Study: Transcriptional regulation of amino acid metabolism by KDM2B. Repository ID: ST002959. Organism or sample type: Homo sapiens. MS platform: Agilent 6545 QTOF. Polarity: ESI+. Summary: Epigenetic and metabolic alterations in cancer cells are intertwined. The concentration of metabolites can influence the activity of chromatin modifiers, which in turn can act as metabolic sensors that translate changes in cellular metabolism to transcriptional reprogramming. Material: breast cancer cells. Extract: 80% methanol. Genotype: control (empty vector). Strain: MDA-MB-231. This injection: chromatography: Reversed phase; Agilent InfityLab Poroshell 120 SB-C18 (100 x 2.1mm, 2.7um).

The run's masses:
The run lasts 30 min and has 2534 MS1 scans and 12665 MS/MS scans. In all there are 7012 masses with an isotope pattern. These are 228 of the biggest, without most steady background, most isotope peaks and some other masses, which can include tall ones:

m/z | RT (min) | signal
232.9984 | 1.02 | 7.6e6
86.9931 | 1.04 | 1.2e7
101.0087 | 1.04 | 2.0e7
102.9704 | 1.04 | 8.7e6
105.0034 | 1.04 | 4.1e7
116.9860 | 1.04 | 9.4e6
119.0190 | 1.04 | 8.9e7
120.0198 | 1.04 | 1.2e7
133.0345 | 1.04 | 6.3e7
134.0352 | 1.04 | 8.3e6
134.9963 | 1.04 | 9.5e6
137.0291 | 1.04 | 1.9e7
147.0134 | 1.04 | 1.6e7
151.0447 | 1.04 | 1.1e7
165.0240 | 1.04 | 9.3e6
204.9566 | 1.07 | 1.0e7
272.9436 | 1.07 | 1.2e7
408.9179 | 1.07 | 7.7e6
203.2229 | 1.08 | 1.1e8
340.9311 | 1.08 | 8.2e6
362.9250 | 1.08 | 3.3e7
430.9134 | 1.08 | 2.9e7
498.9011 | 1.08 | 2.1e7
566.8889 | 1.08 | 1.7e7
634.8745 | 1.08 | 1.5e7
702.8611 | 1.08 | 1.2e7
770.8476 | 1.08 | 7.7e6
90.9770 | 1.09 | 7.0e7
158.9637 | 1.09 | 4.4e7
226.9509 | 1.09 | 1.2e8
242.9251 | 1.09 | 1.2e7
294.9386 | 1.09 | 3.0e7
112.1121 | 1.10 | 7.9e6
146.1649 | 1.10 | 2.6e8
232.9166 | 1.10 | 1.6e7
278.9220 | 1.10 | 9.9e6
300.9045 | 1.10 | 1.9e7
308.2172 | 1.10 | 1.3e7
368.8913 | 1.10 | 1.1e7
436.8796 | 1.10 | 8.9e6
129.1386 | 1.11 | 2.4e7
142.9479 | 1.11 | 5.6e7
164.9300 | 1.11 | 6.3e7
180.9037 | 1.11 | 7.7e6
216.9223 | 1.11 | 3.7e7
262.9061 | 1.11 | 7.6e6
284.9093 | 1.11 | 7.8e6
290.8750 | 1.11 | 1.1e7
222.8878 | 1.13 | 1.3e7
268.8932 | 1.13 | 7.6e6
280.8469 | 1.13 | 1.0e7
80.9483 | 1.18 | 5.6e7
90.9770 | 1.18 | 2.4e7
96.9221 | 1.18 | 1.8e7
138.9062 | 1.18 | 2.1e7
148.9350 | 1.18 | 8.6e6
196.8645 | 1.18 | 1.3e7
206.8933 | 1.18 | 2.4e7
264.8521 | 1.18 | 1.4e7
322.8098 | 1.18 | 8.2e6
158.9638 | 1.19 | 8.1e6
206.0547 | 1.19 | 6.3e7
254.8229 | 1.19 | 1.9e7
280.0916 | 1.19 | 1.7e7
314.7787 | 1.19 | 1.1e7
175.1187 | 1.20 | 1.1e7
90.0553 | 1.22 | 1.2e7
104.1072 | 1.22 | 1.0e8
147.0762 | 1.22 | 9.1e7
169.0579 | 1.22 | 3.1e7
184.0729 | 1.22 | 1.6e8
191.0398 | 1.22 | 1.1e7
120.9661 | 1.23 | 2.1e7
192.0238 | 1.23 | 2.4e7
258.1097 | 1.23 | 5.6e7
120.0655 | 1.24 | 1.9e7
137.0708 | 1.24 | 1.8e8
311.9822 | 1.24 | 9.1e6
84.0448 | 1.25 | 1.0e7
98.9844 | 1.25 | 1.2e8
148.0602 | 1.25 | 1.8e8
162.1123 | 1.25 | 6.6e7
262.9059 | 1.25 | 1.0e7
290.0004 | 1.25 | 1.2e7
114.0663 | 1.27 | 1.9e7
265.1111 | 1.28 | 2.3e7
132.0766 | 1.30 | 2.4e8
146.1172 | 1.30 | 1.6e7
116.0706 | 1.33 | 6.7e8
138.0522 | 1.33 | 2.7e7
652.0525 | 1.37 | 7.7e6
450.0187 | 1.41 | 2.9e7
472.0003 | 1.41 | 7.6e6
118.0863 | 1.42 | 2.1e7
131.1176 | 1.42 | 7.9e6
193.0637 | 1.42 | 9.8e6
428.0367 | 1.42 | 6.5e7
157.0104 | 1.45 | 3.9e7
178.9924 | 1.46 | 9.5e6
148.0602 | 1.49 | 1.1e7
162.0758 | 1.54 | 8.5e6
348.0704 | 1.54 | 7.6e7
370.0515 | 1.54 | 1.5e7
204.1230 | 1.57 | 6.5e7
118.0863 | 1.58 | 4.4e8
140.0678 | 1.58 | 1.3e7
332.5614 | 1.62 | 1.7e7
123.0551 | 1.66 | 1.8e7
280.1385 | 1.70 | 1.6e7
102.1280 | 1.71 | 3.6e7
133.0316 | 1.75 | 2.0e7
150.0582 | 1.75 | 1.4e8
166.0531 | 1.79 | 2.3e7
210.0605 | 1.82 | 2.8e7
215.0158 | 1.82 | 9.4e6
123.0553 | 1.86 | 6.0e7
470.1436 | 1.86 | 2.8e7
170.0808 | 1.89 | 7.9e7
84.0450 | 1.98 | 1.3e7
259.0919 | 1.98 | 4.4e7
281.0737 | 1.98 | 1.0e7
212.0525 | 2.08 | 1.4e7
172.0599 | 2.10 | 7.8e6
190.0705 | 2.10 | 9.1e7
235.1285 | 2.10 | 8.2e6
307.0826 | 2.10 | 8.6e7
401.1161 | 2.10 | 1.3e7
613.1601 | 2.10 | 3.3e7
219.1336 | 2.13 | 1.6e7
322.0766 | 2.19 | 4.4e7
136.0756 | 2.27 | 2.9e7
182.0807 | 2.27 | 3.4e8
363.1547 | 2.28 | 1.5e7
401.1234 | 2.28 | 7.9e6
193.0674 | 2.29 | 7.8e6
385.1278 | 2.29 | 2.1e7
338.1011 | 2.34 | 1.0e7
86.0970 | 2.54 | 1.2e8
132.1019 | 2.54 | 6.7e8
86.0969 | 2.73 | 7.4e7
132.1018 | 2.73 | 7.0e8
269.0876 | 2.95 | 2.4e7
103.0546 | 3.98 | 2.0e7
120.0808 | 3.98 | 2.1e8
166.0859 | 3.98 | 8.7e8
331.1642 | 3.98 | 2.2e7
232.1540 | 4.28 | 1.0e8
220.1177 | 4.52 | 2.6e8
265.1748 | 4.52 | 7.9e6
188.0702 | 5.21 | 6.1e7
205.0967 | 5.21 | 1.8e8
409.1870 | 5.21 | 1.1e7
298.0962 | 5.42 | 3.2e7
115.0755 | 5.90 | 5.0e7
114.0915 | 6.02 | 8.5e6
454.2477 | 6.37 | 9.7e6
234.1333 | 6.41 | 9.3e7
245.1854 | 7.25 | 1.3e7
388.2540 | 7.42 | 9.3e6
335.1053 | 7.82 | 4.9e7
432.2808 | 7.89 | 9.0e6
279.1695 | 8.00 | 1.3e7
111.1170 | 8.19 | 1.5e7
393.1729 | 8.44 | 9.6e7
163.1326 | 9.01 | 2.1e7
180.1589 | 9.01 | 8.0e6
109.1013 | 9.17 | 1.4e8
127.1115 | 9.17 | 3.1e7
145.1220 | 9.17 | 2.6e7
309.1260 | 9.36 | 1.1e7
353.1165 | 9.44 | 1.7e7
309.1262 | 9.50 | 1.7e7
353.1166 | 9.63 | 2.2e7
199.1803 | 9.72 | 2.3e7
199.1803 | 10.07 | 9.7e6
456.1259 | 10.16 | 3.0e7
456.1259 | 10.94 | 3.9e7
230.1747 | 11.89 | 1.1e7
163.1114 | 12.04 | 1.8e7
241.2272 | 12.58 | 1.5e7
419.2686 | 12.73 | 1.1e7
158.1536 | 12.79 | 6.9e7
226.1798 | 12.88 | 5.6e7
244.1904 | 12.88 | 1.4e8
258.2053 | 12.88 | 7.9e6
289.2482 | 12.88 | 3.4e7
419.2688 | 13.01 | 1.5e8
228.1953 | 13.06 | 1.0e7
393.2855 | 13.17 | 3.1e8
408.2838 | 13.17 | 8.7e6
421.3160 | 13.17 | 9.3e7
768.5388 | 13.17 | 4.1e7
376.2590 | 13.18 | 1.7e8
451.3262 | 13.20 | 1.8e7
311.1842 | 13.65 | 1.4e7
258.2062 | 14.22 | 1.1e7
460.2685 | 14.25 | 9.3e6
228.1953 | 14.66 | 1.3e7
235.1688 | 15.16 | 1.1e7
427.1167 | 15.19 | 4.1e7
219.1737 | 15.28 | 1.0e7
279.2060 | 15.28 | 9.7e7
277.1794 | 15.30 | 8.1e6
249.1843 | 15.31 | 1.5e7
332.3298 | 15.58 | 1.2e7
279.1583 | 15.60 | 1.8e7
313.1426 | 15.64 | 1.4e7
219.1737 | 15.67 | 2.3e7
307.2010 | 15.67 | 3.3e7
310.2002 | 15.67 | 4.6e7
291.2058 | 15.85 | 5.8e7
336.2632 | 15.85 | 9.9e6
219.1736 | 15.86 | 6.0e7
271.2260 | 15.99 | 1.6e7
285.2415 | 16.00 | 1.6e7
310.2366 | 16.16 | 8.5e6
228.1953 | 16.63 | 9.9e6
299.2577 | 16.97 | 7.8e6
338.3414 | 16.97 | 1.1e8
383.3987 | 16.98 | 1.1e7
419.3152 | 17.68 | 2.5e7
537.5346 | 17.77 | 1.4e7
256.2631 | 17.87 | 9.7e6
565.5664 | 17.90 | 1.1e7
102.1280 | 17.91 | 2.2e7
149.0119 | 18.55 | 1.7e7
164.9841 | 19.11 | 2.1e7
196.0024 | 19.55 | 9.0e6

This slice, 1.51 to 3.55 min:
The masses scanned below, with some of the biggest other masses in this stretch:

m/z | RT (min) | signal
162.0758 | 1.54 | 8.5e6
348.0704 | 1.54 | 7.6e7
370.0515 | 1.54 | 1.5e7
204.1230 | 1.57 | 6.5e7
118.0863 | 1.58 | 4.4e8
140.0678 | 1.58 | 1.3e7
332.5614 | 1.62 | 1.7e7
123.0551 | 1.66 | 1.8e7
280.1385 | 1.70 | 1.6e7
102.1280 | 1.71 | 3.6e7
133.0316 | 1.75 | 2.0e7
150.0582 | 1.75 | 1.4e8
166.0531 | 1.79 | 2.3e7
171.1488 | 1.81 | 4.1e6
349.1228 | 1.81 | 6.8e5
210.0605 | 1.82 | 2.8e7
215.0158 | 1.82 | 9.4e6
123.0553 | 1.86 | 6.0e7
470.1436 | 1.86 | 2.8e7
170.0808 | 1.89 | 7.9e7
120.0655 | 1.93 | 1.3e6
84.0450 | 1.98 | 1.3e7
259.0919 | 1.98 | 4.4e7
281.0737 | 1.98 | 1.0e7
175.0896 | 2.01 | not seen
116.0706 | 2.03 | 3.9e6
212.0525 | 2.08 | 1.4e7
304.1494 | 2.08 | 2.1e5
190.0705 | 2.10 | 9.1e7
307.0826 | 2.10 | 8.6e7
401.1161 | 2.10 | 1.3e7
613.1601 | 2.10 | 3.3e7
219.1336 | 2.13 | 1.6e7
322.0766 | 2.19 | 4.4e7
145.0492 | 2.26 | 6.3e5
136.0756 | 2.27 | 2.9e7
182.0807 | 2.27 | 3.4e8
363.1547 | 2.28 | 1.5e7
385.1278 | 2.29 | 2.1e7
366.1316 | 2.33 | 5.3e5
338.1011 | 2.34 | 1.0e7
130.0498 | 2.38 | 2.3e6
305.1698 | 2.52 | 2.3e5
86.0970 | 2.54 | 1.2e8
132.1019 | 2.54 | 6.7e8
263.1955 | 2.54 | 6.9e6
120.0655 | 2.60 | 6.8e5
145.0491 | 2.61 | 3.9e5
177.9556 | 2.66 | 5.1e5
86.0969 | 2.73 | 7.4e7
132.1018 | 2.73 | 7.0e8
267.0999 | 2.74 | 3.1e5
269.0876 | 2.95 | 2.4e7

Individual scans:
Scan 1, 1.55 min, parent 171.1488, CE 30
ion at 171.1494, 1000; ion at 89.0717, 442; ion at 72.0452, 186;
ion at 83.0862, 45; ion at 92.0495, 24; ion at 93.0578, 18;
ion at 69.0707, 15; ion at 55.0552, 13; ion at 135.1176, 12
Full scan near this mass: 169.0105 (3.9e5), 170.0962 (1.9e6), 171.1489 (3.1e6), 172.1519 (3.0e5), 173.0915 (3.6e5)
[M+H]+ of C9H18N2O; best candidate, uncertain: 3-Cyclohexyl-1,1-dimethylurea, CN(C)C(=O)NC1CCCCC1. Confidence 0.66.
Structure candidates for C9H18N2O [M+H]+, most likely first:
- 66% 3-Cyclohexyl-1,1-dimethylurea, CN(C)C(=O)NC1CCCCC1
- 34% none of these
Peak assignments:
- 72.0452 C3H6NO+ loss of C6H13N
- 83.0862 C6H11+ loss of C3H8N2O
- 89.0717 C3H9N2O+ loss of C6H10
- 92.0495 C6H6N+
- 171.1494 precursor

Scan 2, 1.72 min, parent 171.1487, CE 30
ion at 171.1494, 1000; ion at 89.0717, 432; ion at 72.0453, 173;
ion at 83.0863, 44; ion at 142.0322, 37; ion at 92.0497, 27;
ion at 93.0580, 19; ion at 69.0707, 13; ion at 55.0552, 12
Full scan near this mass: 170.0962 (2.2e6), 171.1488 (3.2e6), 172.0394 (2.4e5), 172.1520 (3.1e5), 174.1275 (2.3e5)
[M+H]+ of C9H18N2O; best candidate, uncertain: 3-Cyclohexyl-1,1-dimethylurea, CN(C)C(=O)NC1CCCCC1. Confidence 0.65.
Structure candidates for C9H18N2O [M+H]+, most likely first:
- 65% 3-Cyclohexyl-1,1-dimethylurea, CN(C)C(=O)NC1CCCCC1
- 35% none of these
Peak assignments:
- 72.0453 C3H6NO+ loss of C6H13N
- 83.0863 C6H11+ loss of C3H8N2O
- 89.0717 C3H9N2O+ loss of C6H10
- 92.0497 C6H6N+
- 171.1494 precursor

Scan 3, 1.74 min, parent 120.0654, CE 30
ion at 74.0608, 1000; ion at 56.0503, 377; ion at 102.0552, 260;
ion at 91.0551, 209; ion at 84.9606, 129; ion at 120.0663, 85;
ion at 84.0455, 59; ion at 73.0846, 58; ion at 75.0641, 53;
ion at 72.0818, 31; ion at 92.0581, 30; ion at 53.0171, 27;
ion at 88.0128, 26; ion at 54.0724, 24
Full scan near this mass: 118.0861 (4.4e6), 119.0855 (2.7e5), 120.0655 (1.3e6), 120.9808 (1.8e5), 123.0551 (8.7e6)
C4H10NO3+; most likely C4H9NO3 as [M+H]+. No structure assigned. Confidence 0.97. Likely class: Carboxylic acids and derivatives.
Structure candidates for C4H9NO3 [M+H]+, most likely first:
- 16% threonine, CC(O)C(N)C(=O)O
- 84% none of these
Peak assignments:
- 56.0503 C3H6N+ loss of CH2O2 + H2O
- 74.0608 C3H8NO+ loss of CH2O2
- 84.0455 C4H6NO+ loss of 2 H2O
- 102.0552 C4H8NO2+ loss of H2O
- 120.0663 precursor

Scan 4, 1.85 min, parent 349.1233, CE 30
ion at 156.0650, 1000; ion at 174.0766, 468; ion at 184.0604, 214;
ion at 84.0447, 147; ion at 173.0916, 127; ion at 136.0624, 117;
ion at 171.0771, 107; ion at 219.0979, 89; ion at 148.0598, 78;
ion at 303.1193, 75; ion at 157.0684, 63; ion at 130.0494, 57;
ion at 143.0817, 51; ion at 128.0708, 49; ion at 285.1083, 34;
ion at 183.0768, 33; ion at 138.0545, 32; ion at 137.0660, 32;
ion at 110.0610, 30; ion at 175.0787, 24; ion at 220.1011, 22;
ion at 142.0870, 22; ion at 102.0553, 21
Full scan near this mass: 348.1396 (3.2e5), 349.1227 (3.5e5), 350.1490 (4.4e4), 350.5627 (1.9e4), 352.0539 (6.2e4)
C13H21N2O9+; most likely C13H20N2O9 as [M+H]+. No structure assigned.

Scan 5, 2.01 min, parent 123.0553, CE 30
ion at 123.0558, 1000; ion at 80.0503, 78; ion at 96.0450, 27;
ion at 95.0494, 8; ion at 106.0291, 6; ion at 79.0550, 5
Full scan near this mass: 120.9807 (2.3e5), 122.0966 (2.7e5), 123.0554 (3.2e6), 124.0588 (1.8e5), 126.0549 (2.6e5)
Best structure, with high confidence: Nicotinamide, NC(=O)c1cccnc1 (C6H6N2O, [M+H]+). Confidence 0.91.
Structure candidates for C6H6N2O [M+H]+, most likely first:
- 91% Nicotinamide, NC(=O)c1cccnc1
- 9% none of these
Peak assignments:
- 80.0503 C5H6N+ loss of HNCO
- 96.0450 C5H6NO+ loss of HCN
- 106.0291 C6H4NO+ loss of NH3
- 123.0558 precursor

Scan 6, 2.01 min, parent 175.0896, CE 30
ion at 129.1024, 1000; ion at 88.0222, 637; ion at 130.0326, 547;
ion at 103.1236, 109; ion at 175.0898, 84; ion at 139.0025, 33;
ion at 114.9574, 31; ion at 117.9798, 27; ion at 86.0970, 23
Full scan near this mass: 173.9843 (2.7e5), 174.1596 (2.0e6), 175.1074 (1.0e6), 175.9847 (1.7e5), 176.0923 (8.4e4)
Composition C7H15N2OS+; not identified further. Confidence 0.92.
Structure candidates for C7H14N2OS [M+H]+, most likely first:
- 6% N,N-dimethylmorpholine-4-carbothioamide, CN(C)C(=S)N1CCOCC1
- 4% S-(2-aminoethyl) pyrrolidine-2-carbothioate, NCCSC(=O)C1CCCN1
- 90% none of these
Peak assignments:
- 88.0222 C3H6NS+ loss of C4H9NO
- 103.1236 C5H15N2+ loss of C2OS
- 129.1024 C6H13N2O+ loss of CH2S
- 130.0326 C5H8NOS+ loss of C2H7N
- 175.0898 precursor

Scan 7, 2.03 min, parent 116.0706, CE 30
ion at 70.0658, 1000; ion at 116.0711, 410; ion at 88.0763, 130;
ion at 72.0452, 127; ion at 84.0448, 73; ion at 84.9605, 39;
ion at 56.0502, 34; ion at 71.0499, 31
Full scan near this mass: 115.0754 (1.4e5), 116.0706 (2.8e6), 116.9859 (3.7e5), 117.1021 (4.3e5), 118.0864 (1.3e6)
Composition C5H10NO2+; not identified further. May be an in-source fragment. Confidence 1.00.
Peak assignments:
- 70.0658 C4H8N+ loss of CH2O2
- 72.0452 C3H6NO+ loss of C2H4O
- 84.0448 C4H6NO+ loss of CH4O
- 88.0763 C4H10NO+ loss of CO
- 116.0711 precursor

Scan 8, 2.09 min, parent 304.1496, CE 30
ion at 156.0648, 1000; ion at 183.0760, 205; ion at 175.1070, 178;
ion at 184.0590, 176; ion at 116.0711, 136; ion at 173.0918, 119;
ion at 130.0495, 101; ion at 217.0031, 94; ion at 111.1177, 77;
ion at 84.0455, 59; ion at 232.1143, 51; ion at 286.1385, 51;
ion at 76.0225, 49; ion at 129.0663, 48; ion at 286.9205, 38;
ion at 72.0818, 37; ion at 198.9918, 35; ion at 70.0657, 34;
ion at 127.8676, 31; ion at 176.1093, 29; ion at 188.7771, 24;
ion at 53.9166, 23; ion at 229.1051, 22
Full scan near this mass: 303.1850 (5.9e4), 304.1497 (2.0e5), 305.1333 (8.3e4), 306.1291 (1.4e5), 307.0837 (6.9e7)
Ion formula probably C12H22N3O6+. The call may need more than this one scan.

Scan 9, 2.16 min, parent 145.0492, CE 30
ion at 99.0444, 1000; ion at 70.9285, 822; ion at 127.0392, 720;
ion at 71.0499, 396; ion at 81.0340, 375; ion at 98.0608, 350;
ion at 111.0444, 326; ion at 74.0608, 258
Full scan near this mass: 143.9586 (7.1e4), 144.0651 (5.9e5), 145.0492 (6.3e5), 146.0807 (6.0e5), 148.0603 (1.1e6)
Composition C6H9O4+; not identified further. Confidence 1.00.
Peak assignments:
- 71.0499 C4H7O+ loss of C2H2O3
- 81.0340 C5H5O+ loss of CH2O2 + H2O
- 99.0444 C5H7O2+ loss of CH2O2
- 127.0392 C6H7O3+ loss of H2O

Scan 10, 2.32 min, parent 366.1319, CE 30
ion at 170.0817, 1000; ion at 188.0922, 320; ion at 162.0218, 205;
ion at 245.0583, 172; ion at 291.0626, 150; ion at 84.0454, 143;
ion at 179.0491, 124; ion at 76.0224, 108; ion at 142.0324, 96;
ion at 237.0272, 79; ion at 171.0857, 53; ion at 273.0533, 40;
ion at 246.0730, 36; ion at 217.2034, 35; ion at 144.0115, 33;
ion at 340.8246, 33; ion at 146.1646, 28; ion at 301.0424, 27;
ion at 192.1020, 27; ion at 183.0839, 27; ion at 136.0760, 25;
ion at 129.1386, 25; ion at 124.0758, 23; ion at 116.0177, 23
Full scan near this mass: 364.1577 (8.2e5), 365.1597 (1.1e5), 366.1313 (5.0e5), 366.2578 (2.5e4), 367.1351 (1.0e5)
[M+H]+ of C13H23N3O7S; probably CC(O)CNC(CCC(=O)NC(CS)C(=O)NCC(=O)O)C(=O)O or a near isomer. Confidence 0.84. Likely class: Carboxylic acids and derivatives.
Peak assignments:
- 76.0224 C2H6NS+
- 84.0454 C4H6NO+
- 142.0324 C6H8NOS+
- 170.0817 C8H12NO3+
- 188.0922 C8H14NO4+

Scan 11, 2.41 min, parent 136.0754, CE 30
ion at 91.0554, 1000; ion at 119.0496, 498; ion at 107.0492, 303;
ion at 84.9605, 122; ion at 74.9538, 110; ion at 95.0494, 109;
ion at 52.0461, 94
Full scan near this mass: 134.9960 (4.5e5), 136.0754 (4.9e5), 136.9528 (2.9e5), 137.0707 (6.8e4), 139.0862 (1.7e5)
Composition C8H10NO+; not identified further. Confidence 1.00. Likely class: Phenols.
Peak assignments:
- 91.0554 C7H7+ loss of CH3NO
- 95.0494 C6H7O+ loss of C2H3N
- 107.0492 C7H7O+ loss of CH3N
- 119.0496 C8H7O+ loss of NH3

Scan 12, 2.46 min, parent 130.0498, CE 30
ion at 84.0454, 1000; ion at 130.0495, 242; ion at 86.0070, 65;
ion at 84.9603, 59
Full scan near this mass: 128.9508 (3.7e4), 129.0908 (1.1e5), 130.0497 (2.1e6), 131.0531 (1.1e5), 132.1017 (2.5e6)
Composition C5H8NO3+; not identified further. May be an in-source fragment. Confidence 0.99.
Peak assignments:
- 84.0454 C4H6NO+ loss of CH2O2
- 130.0495 precursor

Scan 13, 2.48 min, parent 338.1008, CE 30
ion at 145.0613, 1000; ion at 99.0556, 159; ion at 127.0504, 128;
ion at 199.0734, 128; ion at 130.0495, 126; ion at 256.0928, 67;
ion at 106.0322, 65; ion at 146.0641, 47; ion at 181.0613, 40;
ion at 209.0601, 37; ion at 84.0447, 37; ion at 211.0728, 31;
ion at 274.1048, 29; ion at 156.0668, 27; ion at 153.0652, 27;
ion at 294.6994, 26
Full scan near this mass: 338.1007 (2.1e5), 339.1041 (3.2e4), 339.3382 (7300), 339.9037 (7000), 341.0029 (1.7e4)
C11H20N3O7S+; most likely C11H19N3O7S as [M+H]+. No structure assigned. Confidence 1.00. Likely class: Carboxylic acids and derivatives.
Peak assignments:
- 99.0556 C4H7N2O+
- 106.0322 C3H8NOS+
- 127.0504 C5H7N2O2+
- 130.0495 C5H8NO3+
- 145.0613 C5H9N2O3+
- 181.0613 C8H9N2O3+
- 256.0928 C10H14N3O5+

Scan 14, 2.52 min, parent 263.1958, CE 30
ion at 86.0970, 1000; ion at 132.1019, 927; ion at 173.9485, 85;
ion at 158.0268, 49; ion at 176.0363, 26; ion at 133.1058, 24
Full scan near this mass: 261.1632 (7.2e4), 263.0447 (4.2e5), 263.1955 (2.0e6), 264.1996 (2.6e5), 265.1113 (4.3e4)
Composition C12H27N2O4+; not identified further. Confidence 1.00.
Peak assignments:
- 86.0970 C5H12N+
- 132.1019 C6H14NO2+

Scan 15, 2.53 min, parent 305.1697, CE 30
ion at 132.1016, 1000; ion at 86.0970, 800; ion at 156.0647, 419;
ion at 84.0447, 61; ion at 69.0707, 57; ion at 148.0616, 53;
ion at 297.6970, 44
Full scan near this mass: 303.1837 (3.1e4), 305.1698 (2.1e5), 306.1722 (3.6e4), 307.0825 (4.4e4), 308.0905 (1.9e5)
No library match. No confident formula. Fragments with one fitting formula: 86.0970 C5H12N+, 84.0447 C4H6NO+. Possible markers: 86.0970 (leucine or isoleucine immonium).

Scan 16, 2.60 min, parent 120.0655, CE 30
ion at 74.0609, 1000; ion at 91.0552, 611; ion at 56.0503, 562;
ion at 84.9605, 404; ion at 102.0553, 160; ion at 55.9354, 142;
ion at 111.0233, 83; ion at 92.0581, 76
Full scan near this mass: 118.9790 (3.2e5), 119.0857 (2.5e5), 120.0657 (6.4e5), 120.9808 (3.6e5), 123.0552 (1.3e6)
C4H10NO3+; most likely C4H9NO3 as [M+H]+. No structure assigned. Confidence 1.00. Likely class: Carboxylic acids and derivatives.
Structure candidates for C4H9NO3 [M+H]+, most likely first:
- 40% threonine, CC(O)C(N)C(=O)O
- 4% Homoserine, NC(CCO)C(=O)O
- 56% none of these
Peak assignments:
- 56.0503 C3H6N+ loss of CH2O2 + H2O
- 74.0609 C3H8NO+ loss of CH2O2
- 102.0553 C4H8NO2+ loss of H2O

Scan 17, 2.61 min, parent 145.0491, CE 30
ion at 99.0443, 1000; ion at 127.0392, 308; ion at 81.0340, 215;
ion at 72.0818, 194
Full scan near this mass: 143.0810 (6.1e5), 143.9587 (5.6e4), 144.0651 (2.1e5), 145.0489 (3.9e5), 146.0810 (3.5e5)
Composition C6H9O4+; not identified further. May be an in-source fragment. Confidence 1.00.
Peak assignments:
- 81.0340 C5H5O+ loss of CH2O2 + H2O
- 99.0443 C5H7O2+ loss of CH2O2
- 127.0392 C6H7O3+ loss of H2O

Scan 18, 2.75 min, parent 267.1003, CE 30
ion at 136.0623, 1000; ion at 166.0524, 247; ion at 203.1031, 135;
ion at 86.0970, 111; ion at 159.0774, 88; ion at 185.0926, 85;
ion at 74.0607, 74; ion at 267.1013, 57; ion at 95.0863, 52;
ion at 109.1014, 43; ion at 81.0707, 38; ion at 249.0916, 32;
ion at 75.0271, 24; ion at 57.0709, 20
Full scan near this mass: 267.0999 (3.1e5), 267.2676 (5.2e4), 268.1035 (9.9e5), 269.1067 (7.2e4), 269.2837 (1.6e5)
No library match. No confident formula. Fragments with one fitting formula: 159.0774 C6H11N2O3+, 95.0863 C7H11+, 86.0970 C5H12N+, 74.0607 C3H8NO+.

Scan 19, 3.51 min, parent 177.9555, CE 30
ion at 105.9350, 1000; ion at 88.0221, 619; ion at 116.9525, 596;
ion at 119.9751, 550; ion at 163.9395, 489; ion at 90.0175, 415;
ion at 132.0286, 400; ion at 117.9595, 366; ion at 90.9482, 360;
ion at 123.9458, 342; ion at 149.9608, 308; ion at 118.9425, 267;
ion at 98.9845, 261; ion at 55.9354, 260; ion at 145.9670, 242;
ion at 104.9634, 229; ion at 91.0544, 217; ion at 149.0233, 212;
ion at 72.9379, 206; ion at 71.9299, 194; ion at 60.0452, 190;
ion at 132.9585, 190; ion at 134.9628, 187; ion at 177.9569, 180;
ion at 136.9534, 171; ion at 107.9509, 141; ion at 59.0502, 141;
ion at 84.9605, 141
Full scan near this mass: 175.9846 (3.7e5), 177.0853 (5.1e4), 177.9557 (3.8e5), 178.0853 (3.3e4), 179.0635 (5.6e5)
Reads as inorganic or metal-containing ion. Confidence 0.80.

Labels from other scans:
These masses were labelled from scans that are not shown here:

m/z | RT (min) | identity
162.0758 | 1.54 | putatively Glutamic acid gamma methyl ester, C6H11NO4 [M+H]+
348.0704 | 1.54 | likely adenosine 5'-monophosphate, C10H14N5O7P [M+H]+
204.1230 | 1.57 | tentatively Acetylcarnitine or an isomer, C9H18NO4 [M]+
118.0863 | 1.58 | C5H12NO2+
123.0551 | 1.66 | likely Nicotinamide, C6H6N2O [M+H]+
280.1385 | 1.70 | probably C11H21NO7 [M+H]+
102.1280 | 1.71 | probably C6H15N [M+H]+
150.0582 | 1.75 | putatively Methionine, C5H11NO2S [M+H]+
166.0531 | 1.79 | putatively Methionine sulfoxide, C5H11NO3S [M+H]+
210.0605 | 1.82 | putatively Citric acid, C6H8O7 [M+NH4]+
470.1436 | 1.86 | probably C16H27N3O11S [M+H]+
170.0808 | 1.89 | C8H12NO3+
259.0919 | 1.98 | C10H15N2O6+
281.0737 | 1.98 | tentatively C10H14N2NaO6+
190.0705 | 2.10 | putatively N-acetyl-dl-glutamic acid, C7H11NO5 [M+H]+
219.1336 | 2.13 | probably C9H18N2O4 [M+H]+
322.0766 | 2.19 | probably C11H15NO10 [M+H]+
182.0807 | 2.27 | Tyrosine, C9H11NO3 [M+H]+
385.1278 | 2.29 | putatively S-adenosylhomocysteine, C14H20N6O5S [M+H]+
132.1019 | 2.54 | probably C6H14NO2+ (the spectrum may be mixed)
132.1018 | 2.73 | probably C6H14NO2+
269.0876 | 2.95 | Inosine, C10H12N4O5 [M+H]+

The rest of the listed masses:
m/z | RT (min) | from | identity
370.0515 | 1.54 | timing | probably [M+Na]+ of the molecule that gives 348.0704 (likely adenosine 5'-monophosphate)
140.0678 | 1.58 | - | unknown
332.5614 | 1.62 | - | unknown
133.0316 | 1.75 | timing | probably [M+H-NH3]+ of the molecule that gives 150.0582 (putatively Methionine)
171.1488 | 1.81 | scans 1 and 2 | tentatively 3-Cyclohexyl-1,1-dimethylurea, C9H18N2O [M+H]+
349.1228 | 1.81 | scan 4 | probably C13H20N2O9 [M+H]+
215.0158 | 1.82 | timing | probably [M+Na]+ of the molecule that gives 210.0605 (putatively Citric acid)
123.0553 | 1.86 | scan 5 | Nicotinamide, C6H6N2O [M+H]+
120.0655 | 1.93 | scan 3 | probably C4H9NO3 [M+H]+
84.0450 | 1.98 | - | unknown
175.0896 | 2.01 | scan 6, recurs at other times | C7H15N2OS+ (not in the survey scan, so doubtful) (perhaps background, or a peak's tail)
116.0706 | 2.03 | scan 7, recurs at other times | C5H10NO2+ (perhaps background, or a peak's tail)
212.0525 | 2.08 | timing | probably [M+Na]+ of the molecule that gives 190.0705 (putatively N-acetyl-dl-glutamic acid)
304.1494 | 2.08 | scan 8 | tentatively C12H22N3O6+
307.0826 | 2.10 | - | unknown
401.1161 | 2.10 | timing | probably [2M+Na]+ of the molecule that gives 190.0705 (putatively N-acetyl-dl-glutamic acid)
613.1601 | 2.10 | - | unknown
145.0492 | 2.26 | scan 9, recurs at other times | C6H9O4+ (perhaps background, or a peak's tail)
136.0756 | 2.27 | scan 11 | C8H10NO+
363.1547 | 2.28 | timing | probably [2M+H]+ of the molecule that gives 182.0807 (Tyrosine)
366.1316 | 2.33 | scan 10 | likely CC(O)CNC(CCC(=O)NC(CS)C(=O)NCC(=O)O)C(=O)O or an isomer, C13H23N3O7S [M+H]+
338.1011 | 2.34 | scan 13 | probably C11H19N3O7S [M+H]+
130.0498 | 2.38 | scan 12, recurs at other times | C5H8NO3+ (perhaps background, or a peak's tail)
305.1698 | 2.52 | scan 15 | unknown
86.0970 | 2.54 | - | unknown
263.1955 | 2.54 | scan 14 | C12H27N2O4+
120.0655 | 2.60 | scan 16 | probably C4H9NO3 [M+H]+
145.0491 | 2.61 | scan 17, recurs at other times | C6H9O4+ (perhaps background, or a peak's tail)
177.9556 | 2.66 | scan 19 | probably an inorganic or metal-containing ion
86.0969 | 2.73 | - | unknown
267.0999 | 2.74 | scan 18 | unknown

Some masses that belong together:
- At 1.54 min, 2 masses probably come from one molecule, likely adenosine 5'-monophosphate (C10H14N5O7P): 348.0704 [M+H]+ and 370.0515 [M+Na]+.
- At 1.75 min, 2 masses probably come from one molecule, putatively Methionine (C5H11NO2S): 150.0582 [M+H]+ and 133.0316 [M+H-NH3]+.
- At 1.82 min, 2 masses probably come from one molecule, putatively Citric acid (C6H8O7): 210.0605 [M+NH4]+ and 215.0158 [M+Na]+.
- At 2.10 min, 3 masses probably come from one molecule, putatively N-acetyl-dl-glutamic acid (C7H11NO5): 190.0705 [M+H]+, 212.0525 [M+Na]+ and 401.1161 [2M+Na]+.
- At 2.27 min, 2 masses probably come from one molecule, Tyrosine (C9H11NO3): 182.0807 [M+H]+ and 363.1547 [2M+H]+.